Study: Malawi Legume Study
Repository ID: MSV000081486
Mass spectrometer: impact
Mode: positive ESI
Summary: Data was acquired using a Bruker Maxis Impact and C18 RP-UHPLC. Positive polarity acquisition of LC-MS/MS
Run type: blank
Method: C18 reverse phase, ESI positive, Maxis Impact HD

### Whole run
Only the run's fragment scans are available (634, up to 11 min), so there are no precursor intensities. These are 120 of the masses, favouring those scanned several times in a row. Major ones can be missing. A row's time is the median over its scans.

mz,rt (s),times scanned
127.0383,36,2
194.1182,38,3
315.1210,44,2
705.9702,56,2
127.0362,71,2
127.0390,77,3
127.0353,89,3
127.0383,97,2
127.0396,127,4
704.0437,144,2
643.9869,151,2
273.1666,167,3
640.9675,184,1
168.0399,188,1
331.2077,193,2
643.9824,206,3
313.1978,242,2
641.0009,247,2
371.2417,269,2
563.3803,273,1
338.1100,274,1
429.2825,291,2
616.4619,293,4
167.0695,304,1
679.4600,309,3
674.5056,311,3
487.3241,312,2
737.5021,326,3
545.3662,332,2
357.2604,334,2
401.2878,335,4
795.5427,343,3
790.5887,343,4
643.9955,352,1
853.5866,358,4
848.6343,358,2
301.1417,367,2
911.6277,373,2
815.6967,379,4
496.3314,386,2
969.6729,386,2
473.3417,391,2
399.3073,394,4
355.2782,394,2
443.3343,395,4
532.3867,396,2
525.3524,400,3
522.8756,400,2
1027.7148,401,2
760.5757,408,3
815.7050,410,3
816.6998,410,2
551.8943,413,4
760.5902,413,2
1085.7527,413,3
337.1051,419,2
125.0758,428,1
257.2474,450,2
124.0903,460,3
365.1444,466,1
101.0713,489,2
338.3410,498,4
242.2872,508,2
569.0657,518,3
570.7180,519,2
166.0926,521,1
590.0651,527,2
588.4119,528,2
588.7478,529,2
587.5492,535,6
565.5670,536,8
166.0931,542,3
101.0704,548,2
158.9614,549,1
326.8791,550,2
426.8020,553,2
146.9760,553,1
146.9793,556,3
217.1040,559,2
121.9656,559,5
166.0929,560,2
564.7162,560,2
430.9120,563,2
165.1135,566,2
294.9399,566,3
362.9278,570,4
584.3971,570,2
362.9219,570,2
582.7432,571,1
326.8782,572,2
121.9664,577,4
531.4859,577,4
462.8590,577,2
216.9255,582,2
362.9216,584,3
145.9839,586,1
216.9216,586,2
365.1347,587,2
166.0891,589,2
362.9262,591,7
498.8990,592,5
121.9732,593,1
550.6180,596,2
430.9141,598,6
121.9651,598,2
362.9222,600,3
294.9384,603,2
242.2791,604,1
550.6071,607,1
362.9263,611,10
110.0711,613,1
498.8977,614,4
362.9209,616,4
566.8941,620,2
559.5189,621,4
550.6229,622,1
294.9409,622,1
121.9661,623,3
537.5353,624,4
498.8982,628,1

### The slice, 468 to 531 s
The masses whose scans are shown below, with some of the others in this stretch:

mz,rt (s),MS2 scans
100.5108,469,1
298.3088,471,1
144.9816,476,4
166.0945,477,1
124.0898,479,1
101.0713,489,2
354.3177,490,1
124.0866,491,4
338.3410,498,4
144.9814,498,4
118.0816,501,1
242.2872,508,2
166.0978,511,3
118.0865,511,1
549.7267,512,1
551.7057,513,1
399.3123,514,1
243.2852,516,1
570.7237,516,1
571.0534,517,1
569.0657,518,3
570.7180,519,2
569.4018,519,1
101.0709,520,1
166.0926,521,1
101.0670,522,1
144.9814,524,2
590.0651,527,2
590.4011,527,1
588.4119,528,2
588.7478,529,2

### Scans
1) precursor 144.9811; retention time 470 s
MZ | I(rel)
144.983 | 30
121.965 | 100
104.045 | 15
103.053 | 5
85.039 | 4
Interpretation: Best ion formula, uncertain: C2H7ClO3P+. This scan alone may not settle the call. Some main peaks are unassigned, so the spectrum may be mixed.

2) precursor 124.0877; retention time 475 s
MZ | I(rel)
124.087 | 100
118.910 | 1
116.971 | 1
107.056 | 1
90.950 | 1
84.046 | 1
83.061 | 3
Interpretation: Best ion formula, uncertain: C6H10N3+.

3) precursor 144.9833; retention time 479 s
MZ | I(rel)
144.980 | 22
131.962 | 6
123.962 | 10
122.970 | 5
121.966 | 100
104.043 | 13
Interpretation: Best ion formula, uncertain: C5H2N2NaS+. The call may need more than this one scan. Some main peaks are unassigned, so the spectrum may be mixed.

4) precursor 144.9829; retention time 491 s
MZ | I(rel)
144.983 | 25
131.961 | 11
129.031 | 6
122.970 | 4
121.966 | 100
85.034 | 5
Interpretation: Best ion formula, uncertain: C2H7ClO3P+. This scan alone may not settle the call. Some main peaks are unassigned, so the spectrum may be mixed.

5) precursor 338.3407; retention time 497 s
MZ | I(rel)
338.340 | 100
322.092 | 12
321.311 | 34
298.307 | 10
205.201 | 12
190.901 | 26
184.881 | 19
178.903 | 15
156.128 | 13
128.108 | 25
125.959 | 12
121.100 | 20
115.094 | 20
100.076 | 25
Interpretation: The ion is C22H44NO+. This scan alone may not settle the call.

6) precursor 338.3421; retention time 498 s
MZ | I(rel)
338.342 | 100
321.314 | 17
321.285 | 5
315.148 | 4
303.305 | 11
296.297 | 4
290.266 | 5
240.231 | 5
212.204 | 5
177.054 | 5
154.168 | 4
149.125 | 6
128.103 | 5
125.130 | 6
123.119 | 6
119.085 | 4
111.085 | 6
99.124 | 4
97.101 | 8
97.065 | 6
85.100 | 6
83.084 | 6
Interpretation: Likely formula C22H43NO ([M+H]+, ion C22H44NO+).

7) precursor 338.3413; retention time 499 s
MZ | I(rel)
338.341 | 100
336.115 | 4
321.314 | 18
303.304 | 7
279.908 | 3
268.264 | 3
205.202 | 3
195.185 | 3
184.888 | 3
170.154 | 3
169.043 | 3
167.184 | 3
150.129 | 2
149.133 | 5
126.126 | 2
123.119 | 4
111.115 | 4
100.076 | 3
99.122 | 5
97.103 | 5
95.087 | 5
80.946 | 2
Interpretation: Best ion formula, uncertain: C22H44NO+.

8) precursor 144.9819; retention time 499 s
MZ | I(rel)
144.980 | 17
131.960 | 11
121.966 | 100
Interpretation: Best ion formula, uncertain: C2H7ClO3P+. Some main peaks are unassigned, so the spectrum may be mixed.

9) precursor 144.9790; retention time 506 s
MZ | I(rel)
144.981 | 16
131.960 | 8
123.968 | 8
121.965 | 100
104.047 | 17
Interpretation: Likely inorganic or metal-containing ion. Estimated probability 0.80.

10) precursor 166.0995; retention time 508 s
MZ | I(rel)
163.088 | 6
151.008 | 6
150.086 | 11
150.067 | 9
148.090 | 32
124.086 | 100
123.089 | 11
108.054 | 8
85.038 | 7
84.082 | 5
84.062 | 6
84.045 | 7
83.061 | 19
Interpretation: By mass alone: 84.045 C4H6NO+, 83.061 C4H7N2+.

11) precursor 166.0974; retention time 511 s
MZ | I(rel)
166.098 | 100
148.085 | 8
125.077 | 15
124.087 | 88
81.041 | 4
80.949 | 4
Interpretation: Best ion formula, uncertain: C8H12N3O+. This scan alone may not settle the call. Estimated probability 0.66.
Candidates for C8H11N3O [M+H]+, with the chance of each: N-(2,5-dimethylpyrimidin-4-yl)acetamide, CC(=O)Nc1nc(C)ncc1C (in silico): 0.05 | N-(2,6-dimethylpyrimidin-4-yl)acetamide, CC(=O)Nc1cc(C)nc(C)n1 (in silico): 0.04 | N-(4,6-dimethylpyrimidin-2-yl)acetamide, CC(=O)Nc1nc(C)cc(C)n1: 0.04 | not listed: 0.87
Peak formulas, by exact mass: 124.087 = C6H10N3+ | 166.098 = C8H12N3O+ (precursor)

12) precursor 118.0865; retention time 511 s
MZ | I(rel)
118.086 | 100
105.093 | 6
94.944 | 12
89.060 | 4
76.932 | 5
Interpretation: Best ion formula, uncertain: C5H12NO2+.

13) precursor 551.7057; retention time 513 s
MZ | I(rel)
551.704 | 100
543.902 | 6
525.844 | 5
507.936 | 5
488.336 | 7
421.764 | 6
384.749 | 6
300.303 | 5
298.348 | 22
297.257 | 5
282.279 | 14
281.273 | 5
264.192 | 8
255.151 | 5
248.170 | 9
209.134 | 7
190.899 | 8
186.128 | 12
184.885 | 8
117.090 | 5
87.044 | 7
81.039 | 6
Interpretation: By mass alone: 87.044 C4H7O2+.

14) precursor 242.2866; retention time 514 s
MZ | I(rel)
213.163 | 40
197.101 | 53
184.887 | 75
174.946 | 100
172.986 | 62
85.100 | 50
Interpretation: Best ion formula, uncertain: C16H36N+. This scan alone may not settle the call.

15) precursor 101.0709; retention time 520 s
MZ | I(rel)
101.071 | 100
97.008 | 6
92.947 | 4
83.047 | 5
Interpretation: Likely formula C4H8N2O ([M+H]+, ion C4H9N2O+).

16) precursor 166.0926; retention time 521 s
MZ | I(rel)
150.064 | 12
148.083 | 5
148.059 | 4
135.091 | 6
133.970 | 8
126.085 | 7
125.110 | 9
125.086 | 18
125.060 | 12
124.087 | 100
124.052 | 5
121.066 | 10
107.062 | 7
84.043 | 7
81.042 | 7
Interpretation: Not annotated.

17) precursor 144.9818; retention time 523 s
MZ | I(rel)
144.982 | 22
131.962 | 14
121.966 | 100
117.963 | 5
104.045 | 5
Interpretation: Likely inorganic or metal-containing ion. This scan alone may not settle the call. Estimated probability 0.56.

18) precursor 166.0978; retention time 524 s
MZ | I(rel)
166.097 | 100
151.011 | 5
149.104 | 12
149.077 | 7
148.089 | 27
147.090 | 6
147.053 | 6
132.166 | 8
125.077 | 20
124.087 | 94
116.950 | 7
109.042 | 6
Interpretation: Best ion formula, uncertain: C8H12N3O+. This scan alone may not settle the call. Estimated probability 0.68.
Candidates for C8H11N3O [M+H]+, with the chance of each: N-(4,6-dimethylpyrimidin-2-yl)acetamide, CC(=O)Nc1nc(C)cc(C)n1: 0.22 | N-(2,4-diaminophenyl)acetamide, CC(=O)Nc1ccc(N)cc1N: 0.03 | not listed: 0.75
Peak formulas, by exact mass: 124.087 = C6H10N3+ | 166.097 = C8H12N3O+ (precursor)

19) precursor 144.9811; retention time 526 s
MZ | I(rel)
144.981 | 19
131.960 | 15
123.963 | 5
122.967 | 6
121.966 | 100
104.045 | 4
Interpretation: Likely inorganic or metal-containing ion. Estimated probability 0.80.

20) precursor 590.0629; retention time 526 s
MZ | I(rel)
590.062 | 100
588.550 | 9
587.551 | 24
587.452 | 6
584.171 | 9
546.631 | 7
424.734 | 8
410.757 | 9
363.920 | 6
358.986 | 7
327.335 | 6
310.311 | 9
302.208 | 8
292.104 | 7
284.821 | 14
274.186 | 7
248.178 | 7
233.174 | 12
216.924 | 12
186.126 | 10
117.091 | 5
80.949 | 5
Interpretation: Likely inorganic or metal-containing ion. This scan alone may not settle the call. Estimated probability 0.75.

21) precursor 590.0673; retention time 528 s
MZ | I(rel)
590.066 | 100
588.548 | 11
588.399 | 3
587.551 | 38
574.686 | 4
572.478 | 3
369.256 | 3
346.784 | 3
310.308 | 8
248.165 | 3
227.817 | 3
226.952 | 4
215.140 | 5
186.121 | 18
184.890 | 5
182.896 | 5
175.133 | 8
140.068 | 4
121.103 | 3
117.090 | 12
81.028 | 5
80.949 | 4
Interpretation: Likely inorganic or metal-containing ion. This scan alone may not settle the call. Estimated probability 0.78.

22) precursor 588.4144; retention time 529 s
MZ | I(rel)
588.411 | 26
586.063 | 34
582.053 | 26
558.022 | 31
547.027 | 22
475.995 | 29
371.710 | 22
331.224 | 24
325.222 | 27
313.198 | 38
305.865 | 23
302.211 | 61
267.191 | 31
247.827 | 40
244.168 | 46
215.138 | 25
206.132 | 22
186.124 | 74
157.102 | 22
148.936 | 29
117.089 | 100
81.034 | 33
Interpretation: By mass alone: 157.102 C12H13+, 81.034 C5H5O+.

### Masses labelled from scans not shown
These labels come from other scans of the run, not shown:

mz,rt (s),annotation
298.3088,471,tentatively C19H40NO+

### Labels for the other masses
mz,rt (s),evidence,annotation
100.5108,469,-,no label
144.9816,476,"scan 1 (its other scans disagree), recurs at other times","tentatively C2H7ClO3P+ (the spectrum may be mixed) (perhaps background, or a peak's tail)"
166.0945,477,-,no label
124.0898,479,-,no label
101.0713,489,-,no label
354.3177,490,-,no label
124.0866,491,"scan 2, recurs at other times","tentatively C6H10N3+ (perhaps background, or a peak's tail)"
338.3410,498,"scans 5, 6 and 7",probably C22H43NO [M+H]+
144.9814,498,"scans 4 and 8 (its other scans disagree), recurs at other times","tentatively C2H7ClO3P+ (the spectrum may be mixed) (perhaps background, or a peak's tail)"
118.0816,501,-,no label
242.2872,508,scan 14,tentatively C16H36N+
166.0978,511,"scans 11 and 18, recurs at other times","tentatively C8H12N3O+ (perhaps background, or a peak's tail)"
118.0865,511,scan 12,tentatively C5H12NO2+
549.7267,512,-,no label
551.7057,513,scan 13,no label
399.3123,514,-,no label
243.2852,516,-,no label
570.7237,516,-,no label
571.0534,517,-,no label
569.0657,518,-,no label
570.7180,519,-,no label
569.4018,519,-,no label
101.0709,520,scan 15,probably C4H8N2O [M+H]+
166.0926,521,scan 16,no label
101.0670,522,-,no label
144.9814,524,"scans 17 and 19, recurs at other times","probably an inorganic or metal-containing ion (perhaps background, or a peak's tail)"
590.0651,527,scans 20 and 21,probably an inorganic or metal-containing ion
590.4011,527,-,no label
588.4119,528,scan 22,no label
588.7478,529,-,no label